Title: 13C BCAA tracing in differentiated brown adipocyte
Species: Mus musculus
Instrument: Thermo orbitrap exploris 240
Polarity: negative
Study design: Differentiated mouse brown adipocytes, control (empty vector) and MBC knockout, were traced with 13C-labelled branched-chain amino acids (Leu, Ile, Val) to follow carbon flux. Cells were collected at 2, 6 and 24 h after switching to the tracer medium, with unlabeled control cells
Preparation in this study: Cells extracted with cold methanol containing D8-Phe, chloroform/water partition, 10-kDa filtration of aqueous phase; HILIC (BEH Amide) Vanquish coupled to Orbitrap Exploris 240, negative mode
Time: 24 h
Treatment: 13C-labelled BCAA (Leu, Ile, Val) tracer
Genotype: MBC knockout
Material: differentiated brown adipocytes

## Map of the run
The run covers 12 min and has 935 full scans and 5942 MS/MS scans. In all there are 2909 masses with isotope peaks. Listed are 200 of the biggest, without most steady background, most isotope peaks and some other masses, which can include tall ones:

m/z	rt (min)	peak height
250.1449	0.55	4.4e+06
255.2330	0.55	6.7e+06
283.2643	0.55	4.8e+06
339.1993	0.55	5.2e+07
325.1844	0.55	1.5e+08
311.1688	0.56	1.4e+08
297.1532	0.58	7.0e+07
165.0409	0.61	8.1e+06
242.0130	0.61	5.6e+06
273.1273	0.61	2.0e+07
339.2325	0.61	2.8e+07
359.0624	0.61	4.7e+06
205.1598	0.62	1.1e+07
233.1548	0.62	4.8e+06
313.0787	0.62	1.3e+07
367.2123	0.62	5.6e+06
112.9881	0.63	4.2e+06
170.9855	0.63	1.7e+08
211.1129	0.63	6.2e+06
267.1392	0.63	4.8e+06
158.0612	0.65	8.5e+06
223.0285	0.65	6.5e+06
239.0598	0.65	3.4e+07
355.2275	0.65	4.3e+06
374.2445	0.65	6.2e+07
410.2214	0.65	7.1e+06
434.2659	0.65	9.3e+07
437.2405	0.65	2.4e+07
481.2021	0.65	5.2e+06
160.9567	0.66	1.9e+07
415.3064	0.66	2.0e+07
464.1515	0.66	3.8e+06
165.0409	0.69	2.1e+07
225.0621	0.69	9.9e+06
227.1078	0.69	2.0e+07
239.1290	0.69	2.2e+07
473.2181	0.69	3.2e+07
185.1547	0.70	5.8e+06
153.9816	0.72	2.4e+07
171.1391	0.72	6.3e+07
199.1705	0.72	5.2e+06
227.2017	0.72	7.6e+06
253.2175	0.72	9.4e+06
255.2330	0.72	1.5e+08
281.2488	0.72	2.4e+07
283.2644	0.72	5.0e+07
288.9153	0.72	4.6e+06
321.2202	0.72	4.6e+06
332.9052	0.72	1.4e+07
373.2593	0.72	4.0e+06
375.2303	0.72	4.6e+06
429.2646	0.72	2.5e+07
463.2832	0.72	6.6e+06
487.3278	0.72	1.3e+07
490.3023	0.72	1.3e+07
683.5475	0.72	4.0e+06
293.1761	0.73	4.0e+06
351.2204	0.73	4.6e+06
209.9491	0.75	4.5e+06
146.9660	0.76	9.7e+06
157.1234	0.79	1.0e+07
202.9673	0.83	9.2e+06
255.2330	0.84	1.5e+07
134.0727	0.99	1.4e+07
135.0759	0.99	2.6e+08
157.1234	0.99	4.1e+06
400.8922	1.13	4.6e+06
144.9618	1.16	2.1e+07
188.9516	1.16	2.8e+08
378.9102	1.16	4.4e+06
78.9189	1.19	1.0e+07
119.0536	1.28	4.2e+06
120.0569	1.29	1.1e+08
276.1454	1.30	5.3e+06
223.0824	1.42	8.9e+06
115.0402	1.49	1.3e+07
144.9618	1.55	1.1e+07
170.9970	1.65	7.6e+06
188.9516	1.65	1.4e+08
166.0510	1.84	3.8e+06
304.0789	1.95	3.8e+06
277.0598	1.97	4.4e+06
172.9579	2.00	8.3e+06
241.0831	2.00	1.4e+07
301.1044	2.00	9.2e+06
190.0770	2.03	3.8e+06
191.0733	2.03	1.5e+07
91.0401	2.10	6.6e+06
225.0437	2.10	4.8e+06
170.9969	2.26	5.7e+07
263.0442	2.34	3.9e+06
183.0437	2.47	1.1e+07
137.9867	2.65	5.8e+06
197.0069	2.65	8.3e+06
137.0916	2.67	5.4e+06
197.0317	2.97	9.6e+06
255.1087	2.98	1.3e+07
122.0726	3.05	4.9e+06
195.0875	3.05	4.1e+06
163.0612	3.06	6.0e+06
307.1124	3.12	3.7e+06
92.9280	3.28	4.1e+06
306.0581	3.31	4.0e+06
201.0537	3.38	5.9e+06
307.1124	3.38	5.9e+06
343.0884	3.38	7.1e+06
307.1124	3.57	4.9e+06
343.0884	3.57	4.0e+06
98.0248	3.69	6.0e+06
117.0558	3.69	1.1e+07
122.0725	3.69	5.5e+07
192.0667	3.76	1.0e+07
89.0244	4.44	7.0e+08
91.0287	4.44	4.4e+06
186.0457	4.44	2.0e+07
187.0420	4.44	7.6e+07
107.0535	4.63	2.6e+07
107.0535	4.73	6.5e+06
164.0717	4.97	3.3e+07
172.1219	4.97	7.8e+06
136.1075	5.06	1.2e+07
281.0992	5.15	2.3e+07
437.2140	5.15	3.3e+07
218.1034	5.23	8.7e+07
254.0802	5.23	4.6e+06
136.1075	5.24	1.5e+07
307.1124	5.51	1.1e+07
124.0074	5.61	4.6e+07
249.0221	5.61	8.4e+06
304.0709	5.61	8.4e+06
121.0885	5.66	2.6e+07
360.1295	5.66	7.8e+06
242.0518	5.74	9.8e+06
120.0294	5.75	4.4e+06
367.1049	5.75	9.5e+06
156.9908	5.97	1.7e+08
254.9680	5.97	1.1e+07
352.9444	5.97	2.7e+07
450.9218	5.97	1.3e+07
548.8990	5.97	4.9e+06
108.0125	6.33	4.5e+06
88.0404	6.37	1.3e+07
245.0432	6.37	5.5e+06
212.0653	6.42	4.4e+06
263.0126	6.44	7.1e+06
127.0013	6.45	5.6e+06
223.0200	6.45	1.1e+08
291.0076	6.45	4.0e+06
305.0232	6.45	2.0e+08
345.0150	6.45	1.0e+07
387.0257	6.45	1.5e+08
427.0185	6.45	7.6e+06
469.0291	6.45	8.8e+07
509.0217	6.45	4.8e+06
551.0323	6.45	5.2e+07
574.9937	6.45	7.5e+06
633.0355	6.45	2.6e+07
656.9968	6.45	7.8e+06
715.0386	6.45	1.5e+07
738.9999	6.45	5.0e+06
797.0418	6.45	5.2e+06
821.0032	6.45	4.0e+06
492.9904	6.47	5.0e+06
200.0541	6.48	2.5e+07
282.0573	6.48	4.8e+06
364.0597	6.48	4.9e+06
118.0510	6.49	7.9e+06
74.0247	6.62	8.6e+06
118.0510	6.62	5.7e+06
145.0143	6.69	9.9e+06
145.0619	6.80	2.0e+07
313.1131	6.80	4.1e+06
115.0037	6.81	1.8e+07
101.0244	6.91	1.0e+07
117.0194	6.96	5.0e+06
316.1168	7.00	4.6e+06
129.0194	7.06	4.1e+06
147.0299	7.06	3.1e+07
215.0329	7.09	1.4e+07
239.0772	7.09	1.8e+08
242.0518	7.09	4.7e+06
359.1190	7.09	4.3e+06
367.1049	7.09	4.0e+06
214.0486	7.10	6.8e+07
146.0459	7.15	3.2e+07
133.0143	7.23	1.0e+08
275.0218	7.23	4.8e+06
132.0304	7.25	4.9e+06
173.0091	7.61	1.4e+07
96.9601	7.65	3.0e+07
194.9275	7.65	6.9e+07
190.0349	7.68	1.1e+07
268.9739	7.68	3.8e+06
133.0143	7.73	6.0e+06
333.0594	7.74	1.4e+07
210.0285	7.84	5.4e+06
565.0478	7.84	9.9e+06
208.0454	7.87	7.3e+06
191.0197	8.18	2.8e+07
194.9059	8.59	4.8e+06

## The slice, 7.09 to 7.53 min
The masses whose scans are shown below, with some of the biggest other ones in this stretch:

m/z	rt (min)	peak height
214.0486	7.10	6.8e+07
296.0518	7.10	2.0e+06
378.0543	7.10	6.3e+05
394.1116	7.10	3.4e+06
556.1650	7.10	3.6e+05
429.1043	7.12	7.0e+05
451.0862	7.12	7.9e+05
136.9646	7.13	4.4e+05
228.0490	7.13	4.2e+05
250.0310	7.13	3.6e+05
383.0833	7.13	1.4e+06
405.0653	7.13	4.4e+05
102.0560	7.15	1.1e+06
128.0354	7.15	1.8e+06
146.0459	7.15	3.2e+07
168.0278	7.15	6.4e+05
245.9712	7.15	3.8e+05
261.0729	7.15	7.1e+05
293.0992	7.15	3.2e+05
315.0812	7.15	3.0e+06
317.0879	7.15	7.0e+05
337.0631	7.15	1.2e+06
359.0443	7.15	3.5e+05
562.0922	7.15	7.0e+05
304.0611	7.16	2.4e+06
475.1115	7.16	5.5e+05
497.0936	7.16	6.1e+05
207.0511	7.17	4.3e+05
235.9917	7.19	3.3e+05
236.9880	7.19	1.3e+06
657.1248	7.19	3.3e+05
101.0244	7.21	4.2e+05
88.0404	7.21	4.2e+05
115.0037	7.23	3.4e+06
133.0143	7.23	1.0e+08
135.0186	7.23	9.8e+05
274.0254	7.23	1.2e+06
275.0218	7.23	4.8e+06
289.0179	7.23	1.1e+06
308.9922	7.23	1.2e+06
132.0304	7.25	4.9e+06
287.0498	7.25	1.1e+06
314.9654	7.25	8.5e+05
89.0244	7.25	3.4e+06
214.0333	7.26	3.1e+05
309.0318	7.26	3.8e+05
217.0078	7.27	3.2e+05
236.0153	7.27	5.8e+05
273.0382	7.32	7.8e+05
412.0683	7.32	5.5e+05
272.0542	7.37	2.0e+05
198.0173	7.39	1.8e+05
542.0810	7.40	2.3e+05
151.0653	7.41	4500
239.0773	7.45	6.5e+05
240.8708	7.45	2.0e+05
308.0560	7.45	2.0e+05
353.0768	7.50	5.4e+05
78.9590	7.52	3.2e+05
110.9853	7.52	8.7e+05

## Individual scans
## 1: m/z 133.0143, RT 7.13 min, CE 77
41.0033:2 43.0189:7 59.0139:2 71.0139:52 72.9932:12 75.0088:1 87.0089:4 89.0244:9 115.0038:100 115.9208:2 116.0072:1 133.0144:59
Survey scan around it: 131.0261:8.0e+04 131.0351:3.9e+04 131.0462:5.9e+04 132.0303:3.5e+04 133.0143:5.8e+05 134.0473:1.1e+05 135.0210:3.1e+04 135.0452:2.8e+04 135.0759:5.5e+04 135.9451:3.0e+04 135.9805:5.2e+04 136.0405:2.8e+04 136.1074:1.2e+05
[M-H]- of Malic acid (C4H6O5); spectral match. O=C(O)CC(O)C(=O)O.
Assigned peaks:
- 41.0033 C2HO- (loss of C2H4O4)
- 43.0189 C2H3O- (loss of C2H2O4)
- 59.0139 C2H3O2- acetate or sugar cross-ring ion
- 71.0139 C3H3O2- (loss of CH2O3)
- 72.9932 C2HO3- (loss of C2H4O2)
- 87.0089 C3H3O3- (loss of CH2O2)
- 89.0244 C3H5O3- (loss of CO2)
- 115.0038 C4H3O4- (loss of H2O)
- 133.0144 C4H5O5- precursor

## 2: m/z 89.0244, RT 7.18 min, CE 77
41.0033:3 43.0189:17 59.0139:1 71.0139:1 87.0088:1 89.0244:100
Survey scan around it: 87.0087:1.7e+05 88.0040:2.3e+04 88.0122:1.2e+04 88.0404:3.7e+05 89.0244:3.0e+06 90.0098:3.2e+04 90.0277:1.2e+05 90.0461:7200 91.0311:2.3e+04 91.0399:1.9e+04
Ion formula C3H5O3-; adduct and structure open.
Assigned peaks:
- 41.0033 C2HO- (loss of CH4O2)
- 43.0189 C2H3O- (loss of CH2O2)
- 59.0139 C2H3O2- (loss of CH2O)
- 71.0139 C3H3O2- (loss of H2O)
- 89.0244 C3H5O3- precursor

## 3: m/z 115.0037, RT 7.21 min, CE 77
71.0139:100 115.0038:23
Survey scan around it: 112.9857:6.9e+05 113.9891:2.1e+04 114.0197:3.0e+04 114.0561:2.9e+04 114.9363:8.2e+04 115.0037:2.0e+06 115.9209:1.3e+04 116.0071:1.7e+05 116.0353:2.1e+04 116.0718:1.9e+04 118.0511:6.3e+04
Comes out with scan 1, and the two masses fit one molecule, C4H6O5, as [M-H]- there and [M-H-H2O]- here. The ion is then C4H3O4-.
Assigned peaks:
- 71.0139 C3H3O2- (loss of CO2)
- 115.0038 C4H3O4- precursor

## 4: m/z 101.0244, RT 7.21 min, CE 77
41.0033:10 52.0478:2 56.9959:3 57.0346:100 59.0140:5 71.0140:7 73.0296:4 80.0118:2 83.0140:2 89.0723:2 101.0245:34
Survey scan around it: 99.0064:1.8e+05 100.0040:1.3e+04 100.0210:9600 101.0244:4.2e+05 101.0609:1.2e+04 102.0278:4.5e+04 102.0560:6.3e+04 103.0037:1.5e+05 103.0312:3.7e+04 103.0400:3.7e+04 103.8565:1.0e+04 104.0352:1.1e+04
Ion formula C4H5O3-; adduct and structure open.
Assigned peaks:
- 41.0033 C2HO- (loss of C2H4O2)
- 57.0346 C3H5O- (loss of CO2)
- 59.0140 C2H3O2- (loss of C2H2O)
- 71.0140 C3H3O2- (loss of CH2O)
- 101.0245 C4H5O3- precursor

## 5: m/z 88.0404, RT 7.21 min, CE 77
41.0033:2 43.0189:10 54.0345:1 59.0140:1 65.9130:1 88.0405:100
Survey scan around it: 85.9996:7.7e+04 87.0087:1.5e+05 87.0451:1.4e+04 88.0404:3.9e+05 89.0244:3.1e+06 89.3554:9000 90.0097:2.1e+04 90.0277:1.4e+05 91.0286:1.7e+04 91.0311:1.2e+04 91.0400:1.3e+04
Ion formula C3H6NO2-; adduct and structure open. Possibly formed in the source.
Assigned peaks:
- 41.0033 C2HO- (loss of CH5NO)
- 43.0189 C2H3O- (loss of CH3NO)
- 59.0140 C2H3O2- (loss of CH3N)
- 88.0405 C3H6NO2- precursor

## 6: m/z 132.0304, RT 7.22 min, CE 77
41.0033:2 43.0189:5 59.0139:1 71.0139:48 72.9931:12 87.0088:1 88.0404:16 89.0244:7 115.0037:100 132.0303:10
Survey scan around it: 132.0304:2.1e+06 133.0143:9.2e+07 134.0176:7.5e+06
Ion formula C4H6NO4-; adduct and structure open.
Assigned peaks:
- 43.0189 C2H3O- (loss of C2H3NO3)
- 71.0139 C3H3O2- (loss of CH3NO2)
- 72.9931 C2HO3- (loss of C2H5NO)
- 88.0404 C3H6NO2- (loss of CO2)
- 89.0244 C3H5O3- (loss of HNCO)
- 115.0037 C4H3O4- (loss of NH3)
- 132.0303 C4H6NO4- precursor

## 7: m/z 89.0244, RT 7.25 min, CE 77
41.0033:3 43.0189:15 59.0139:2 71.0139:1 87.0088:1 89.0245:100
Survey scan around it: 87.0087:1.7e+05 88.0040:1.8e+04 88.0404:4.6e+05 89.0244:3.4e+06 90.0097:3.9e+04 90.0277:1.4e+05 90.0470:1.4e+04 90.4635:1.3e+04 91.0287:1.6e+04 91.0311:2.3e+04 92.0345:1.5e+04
Ion formula C3H5O3-; adduct and structure open.
Assigned peaks:
- 41.0033 C2HO- (loss of CH4O2)
- 43.0189 C2H3O- (loss of CH2O2)
- 59.0139 C2H3O2- (loss of CH2O)
- 71.0139 C3H3O2- (loss of H2O)
- 89.0245 C3H5O3- precursor

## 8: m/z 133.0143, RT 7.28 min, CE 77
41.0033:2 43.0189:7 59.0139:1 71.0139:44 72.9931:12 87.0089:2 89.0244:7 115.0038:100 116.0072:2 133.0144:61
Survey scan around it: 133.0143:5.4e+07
Neutral formula C4H6O5 ([M-H]-); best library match Malic acid, SMILES O=C(O)CC(O)C(=O)O.
Assigned peaks:
- 41.0033 C2HO- (loss of C2H4O4)
- 43.0189 C2H3O- (loss of C2H2O4)
- 59.0139 C2H3O2- acetate or sugar cross-ring ion
- 71.0139 C3H3O2- (loss of CH2O3)
- 72.9931 C2HO3- (loss of C2H4O2)
- 87.0089 C3H3O3- (loss of CH2O2)
- 89.0244 C3H5O3- (loss of CO2)
- 115.0038 C4H3O4- (loss of H2O)
- 133.0144 C4H5O5- precursor

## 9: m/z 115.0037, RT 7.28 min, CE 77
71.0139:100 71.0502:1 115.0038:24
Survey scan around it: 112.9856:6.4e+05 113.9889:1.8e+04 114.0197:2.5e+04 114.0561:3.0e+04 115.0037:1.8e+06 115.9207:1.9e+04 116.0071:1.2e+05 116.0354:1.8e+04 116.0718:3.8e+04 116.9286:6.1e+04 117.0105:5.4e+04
Elutes with scan 1, and the two masses fit one molecule, C4H6O5, as [M-H]- there and [M-H-H2O]- here. So this ion is probably C4H3O4-.
Assigned peaks:
- 71.0139 C3H3O2- (loss of CO2)
- 115.0038 C4H3O4- precursor

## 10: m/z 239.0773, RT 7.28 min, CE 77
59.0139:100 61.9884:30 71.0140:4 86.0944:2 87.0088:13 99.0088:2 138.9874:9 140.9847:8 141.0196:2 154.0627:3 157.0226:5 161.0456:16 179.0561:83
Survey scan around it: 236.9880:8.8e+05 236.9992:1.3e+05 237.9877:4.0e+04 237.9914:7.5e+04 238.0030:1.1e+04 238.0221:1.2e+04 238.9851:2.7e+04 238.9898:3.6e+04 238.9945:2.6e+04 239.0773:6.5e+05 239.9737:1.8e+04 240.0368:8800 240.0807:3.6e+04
Ion formula C8H15O8-; adduct and structure open.
Assigned peaks:
- 59.0139 C2H3O2- (loss of C6H12O6)
- 87.0088 C3H3O3- (loss of C5H12O5)
- 161.0456 C6H9O5- (loss of C2H6O3)
- 179.0561 C6H11O6- (loss of C2H4O2)

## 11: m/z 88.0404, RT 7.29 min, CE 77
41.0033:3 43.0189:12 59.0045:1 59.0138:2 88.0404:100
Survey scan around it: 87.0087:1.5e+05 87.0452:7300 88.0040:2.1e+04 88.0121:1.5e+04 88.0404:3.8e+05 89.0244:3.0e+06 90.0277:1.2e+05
Ion formula C3H6NO2-; adduct and structure open. Possibly formed in the source.
Assigned peaks:
- 41.0033 C2HO- (loss of CH5NO)
- 43.0189 C2H3O- (loss of CH3NO)
- 59.0138 C2H3O2- (loss of CH3N)
- 88.0404 C3H6NO2- precursor

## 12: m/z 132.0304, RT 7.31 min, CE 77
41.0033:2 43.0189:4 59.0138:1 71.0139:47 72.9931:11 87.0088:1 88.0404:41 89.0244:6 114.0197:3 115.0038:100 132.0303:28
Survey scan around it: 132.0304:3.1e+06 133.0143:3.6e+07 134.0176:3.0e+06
Ion formula C4H6NO4-; adduct and structure open.
Assigned peaks:
- 43.0189 C2H3O- (loss of C2H3NO3)
- 71.0139 C3H3O2- (loss of CH3NO2)
- 72.9931 C2HO3- (loss of C2H5NO)
- 88.0404 C3H6NO2- (loss of CO2)
- 89.0244 C3H5O3- (loss of HNCO)
- 115.0038 C4H3O4- (loss of NH3)
- 132.0303 C4H6NO4- precursor

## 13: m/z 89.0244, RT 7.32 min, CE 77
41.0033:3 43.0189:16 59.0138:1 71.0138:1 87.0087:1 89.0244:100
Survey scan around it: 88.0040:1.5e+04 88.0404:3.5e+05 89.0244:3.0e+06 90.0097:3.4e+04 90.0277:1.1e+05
Ion formula C3H5O3-; adduct and structure open. Possibly formed in the source.
Assigned peaks:
- 41.0033 C2HO- (loss of CH4O2)
- 43.0189 C2H3O- (loss of CH2O2)
- 59.0138 C2H3O2- (loss of CH2O)
- 71.0138 C3H3O2- (loss of H2O)
- 89.0244 C3H5O3- precursor

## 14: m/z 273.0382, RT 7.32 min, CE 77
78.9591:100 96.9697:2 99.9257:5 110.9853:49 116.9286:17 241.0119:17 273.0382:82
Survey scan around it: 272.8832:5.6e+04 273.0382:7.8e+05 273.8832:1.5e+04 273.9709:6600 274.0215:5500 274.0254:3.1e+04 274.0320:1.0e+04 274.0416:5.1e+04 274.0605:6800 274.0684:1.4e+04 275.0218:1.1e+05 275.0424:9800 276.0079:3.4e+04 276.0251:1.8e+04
Ion C7H14O9P-, likely [M-H]- of C7H15O9P; structure open.
Assigned peaks:
- 78.9591 O3P- (loss of C7H14O6)
- 110.9853 CH4O4P- (loss of C6H10O5)
- 241.0119 C6H10O8P- (loss of CH4O)
- 273.0382 C7H14O9P- precursor
Chance of each structure for C7H15O9P [M-H]-:
- COP(=O)(O)OC1C(O)C(O)C(O)C(O)C1O: 48%
- COP(=O)(O)OC1OC(CO)C(O)C(O)C1O: 9%
- COC1C(O)C(O)C(O)C(O)C1OP(=O)(O)O: 4%
- not listed: 39%

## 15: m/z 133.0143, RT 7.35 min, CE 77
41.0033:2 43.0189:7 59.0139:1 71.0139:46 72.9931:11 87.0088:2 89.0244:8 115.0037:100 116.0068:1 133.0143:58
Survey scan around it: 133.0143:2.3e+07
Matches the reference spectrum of Malic acid. Formula C4H6O5, ion [M-H]-, structure O=C(O)CC(O)C(=O)O.
Assigned peaks:
- 41.0033 C2HO- (loss of C2H4O4)
- 43.0189 C2H3O- (loss of C2H2O4)
- 59.0139 C2H3O2- acetate or sugar cross-ring ion
- 71.0139 C3H3O2- (loss of CH2O3)
- 72.9931 C2HO3- (loss of C2H4O2)
- 87.0088 C3H3O3- (loss of CH2O2)
- 89.0244 C3H5O3- (loss of CO2)
- 115.0037 C4H3O4- (loss of H2O)
- 133.0143 C4H5O5- precursor

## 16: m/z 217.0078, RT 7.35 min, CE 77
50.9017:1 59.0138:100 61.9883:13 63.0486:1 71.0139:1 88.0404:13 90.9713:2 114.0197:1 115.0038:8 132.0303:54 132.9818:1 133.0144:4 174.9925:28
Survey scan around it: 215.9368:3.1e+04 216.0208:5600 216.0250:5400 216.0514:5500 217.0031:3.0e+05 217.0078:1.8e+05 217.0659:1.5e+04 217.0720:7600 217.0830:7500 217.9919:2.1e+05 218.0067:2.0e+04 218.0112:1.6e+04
No confident formula. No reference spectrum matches. The spectrum may be mixed.

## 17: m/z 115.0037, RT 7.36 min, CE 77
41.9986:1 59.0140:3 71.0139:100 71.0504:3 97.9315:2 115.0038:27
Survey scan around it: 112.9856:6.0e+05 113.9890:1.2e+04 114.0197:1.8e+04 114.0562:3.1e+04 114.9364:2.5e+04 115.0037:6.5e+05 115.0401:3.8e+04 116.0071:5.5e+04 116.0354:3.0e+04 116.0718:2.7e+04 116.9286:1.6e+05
This mass peaks at the same time as that of scan 1, and together they fit one molecule, C4H6O5, as [M-H]- there and [M-H-H2O]- here. That would make the ion C4H3O4-.
Assigned peaks:
- 71.0139 C3H3O2- (loss of CO2)
- 115.0038 C4H3O4- precursor

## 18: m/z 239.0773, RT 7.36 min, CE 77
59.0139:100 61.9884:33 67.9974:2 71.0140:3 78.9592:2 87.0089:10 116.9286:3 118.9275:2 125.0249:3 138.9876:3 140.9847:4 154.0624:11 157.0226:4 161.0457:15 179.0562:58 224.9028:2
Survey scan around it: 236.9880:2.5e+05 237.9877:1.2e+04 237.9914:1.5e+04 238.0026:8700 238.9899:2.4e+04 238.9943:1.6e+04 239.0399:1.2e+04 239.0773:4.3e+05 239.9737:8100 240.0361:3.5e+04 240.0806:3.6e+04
Ion formula C8H15O8-; adduct and structure open.
Assigned peaks:
- 59.0139 C2H3O2- (loss of C6H12O6)
- 87.0089 C3H3O3- (loss of C5H12O5)
- 161.0457 C6H9O5- (loss of C2H6O3)
- 179.0562 C6H11O6- (loss of C2H4O2)

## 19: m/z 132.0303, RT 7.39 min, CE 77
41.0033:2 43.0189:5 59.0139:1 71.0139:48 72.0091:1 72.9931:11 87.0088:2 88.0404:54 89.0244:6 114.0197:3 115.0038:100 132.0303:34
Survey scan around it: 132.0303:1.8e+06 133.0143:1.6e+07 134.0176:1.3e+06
Ion formula C4H6NO4-; adduct and structure open.
Assigned peaks:
- 43.0189 C2H3O- (loss of C2H3NO3)
- 71.0139 C3H3O2- (loss of CH3NO2)
- 72.9931 C2HO3- (loss of C2H5NO)
- 88.0404 C3H6NO2- (loss of CO2)
- 89.0244 C3H5O3- (loss of HNCO)
- 115.0038 C4H3O4- (loss of NH3)
- 132.0303 C4H6NO4- precursor

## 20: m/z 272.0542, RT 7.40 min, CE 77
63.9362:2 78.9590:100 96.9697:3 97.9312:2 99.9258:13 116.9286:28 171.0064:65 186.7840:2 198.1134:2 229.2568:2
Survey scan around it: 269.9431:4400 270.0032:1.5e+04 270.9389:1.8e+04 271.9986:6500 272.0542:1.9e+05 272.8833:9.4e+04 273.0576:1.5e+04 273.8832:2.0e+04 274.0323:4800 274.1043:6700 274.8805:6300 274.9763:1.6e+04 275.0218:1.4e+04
Ion C7H15NO8P-, likely [M-H]- of C7H16NO8P; structure open.
Assigned peaks:
- 78.9590 O3P- (loss of C7H15NO5)
- 171.0064 C3H8O6P- (loss of C4H7NO2)

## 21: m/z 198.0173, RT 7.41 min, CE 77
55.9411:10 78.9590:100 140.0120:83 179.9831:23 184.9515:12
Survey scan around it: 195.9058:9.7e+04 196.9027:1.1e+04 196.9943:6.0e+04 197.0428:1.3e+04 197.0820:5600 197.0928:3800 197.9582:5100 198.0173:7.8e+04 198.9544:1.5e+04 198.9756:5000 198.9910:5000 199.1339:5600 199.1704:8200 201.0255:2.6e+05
Ion C4H9NO6P-, likely [M-H]- of C4H10NO6P; structure open.
Assigned peaks:
- 78.9590 O3P- (loss of C4H9NO3)
- 140.0120 C2H7NO4P- (loss of C2H2O2)
Chance of each structure for C4H10NO6P [M-H]-:
- o-Phosphothreonine, CC(OP(=O)(O)O)C(N)C(=O)O: 16%
- o-phosphohomoserine, NC(CCOP(=O)(O)O)C(=O)O: 5%
- not listed: 79%

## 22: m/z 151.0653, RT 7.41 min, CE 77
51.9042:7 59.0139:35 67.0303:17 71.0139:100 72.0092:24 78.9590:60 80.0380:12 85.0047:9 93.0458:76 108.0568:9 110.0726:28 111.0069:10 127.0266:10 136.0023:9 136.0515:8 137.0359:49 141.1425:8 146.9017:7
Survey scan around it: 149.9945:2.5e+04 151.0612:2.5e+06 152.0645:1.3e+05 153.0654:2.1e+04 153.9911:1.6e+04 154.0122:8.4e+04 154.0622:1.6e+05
By mass alone: 72.0092 C2H2NO2-. No confident formula. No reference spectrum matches. The spectrum may be mixed.

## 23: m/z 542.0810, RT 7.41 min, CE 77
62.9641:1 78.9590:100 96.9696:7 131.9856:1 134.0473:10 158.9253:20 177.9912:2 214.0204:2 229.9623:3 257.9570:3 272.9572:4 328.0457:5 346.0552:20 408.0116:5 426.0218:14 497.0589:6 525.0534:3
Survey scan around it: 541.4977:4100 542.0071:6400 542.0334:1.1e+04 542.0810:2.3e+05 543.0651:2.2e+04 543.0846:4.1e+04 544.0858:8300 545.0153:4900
Ion C14H22N7O12P2-, likely [M-H]- of C14H23N7O12P2; structure open.
Assigned peaks:
- 78.9590 O3P-
- 96.9696 H2O4P-
- 134.0473 C5H4N5-
- 328.0457 C10H11N5O6P-
- 408.0116 C10H12N5O9P2- (loss of C4H10N2O3)
- 497.0589 C13H19N6O11P2- (loss of CH3NO)

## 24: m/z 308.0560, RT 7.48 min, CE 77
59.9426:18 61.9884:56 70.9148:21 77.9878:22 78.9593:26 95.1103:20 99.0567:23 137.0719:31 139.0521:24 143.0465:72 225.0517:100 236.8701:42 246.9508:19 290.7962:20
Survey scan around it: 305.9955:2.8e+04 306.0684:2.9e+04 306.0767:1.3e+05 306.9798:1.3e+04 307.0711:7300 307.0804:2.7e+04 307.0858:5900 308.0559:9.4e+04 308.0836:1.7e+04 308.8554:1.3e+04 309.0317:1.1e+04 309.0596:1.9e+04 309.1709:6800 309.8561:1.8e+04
By mass alone: 143.0465 C5H7N2O3-, 137.0719 C7H9N2O-, 99.0567 C4H7N2O-. Ranked ion formulas (unconfirmed): C9H14N3O7S-, score 0.40. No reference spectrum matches.

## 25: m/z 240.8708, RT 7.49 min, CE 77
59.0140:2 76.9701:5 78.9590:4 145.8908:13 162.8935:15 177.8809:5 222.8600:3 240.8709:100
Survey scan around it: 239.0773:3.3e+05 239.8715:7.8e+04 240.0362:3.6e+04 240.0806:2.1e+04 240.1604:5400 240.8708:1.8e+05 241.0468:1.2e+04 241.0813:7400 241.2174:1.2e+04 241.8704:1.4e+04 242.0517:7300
Likely inorganic or metal-containing ion.

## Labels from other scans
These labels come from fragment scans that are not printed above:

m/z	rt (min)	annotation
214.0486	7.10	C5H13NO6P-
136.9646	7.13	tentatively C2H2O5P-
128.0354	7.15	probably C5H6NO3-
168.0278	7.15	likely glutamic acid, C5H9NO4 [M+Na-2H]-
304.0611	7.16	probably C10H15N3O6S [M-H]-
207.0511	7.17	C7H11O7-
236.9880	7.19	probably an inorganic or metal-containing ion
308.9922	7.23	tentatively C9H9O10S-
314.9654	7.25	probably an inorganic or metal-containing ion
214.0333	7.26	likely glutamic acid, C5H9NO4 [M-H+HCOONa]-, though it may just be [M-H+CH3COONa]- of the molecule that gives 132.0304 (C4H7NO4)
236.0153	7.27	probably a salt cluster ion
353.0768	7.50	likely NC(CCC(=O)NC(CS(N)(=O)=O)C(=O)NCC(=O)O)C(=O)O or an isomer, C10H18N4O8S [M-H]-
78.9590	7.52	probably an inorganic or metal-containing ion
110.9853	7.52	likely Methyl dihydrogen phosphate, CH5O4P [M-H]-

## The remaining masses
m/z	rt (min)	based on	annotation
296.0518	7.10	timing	probably [M-H+CH3COONa]- of the molecule that gives 214.0486 (C5H14NO6P)
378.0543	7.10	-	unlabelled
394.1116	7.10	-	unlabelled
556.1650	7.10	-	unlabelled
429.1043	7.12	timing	probably [2M-H]- of the molecule that gives 214.0486 (C5H14NO6P)
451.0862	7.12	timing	probably [2M+Na-2H]- of the molecule that gives 214.0486 (C5H14NO6P)
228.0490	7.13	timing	probably [M-H+CH3COONa]- of the molecule that gives 168.0278 (likely glutamic acid)
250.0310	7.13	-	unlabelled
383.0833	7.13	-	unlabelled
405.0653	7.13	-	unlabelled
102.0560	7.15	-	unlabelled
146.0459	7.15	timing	probably [M-H]- of the molecule that gives 168.0278 (likely glutamic acid)
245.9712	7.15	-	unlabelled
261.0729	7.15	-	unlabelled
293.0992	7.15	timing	probably [2M-H]- of the molecule that gives 168.0278 (likely glutamic acid)
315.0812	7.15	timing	probably [2M+Na-2H]- of the molecule that gives 168.0278 (likely glutamic acid)
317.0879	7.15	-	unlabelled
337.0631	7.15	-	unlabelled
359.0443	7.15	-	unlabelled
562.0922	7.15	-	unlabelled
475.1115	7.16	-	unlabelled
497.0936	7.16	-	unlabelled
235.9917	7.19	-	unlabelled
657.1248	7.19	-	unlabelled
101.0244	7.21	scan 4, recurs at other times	C4H5O3- (perhaps background, or a peak's tail)
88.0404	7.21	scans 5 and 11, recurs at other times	C3H6NO2- (perhaps background, or a peak's tail)
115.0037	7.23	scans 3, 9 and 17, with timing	probably [M-H-H2O]- of the molecule that gives 133.0143 (putatively Malic acid)
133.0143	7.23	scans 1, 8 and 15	putatively Malic acid, C4H6O5 [M-H]-
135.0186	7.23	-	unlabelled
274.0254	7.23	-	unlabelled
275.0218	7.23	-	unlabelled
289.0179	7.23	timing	probably [2M+Na-2H]- of the molecule that gives 133.0143 (putatively Malic acid)
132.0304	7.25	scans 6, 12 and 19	C4H6NO4-, which with 287.0498 fits [M-H]- of C4H7NO4
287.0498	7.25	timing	probably [2M+Na-2H]- of the molecule that gives 132.0304 (C4H7NO4)
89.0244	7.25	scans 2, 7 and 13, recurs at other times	C3H5O3- (perhaps background, or a peak's tail)
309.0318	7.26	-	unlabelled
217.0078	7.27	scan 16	unlabelled
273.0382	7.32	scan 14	probably C7H15O9P [M-H]-
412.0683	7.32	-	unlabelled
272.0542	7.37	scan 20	probably C7H16NO8P [M-H]-
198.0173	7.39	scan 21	probably C4H10NO6P [M-H]-
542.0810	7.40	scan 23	probably C14H23N7O12P2 [M-H]-
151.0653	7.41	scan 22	unlabelled
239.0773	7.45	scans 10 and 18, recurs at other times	C8H15O8- (perhaps background, or a peak's tail)
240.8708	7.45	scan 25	probably an inorganic or metal-containing ion
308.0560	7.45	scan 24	unlabelled

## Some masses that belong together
- At 7.10 min, 4 masses probably come from one molecule, C5H14NO6P: 214.0486 [M-H]-, 296.0518 [M-H+CH3COONa]-, 429.1043 [2M-H]- and 451.0862 [2M+Na-2H]-.
- At 7.15 min, 5 masses probably come from one molecule, likely glutamic acid (C5H9NO4): 168.0278 [M+Na-2H]-, 146.0459 [M-H]-, 228.0490 [M-H+CH3COONa]-, 293.0992 [2M-H]- and 315.0812 [2M+Na-2H]-.
- At 7.23 min, 3 masses probably come from one molecule, putatively Malic acid (C4H6O5): 133.0143 [M-H]-, 115.0037 [M-H-H2O]- and 289.0179 [2M+Na-2H]-.
- At 7.25 min, 2 masses probably come from one molecule, C4H7NO4: 132.0304 [M-H]- and 287.0498 [2M+Na-2H]-.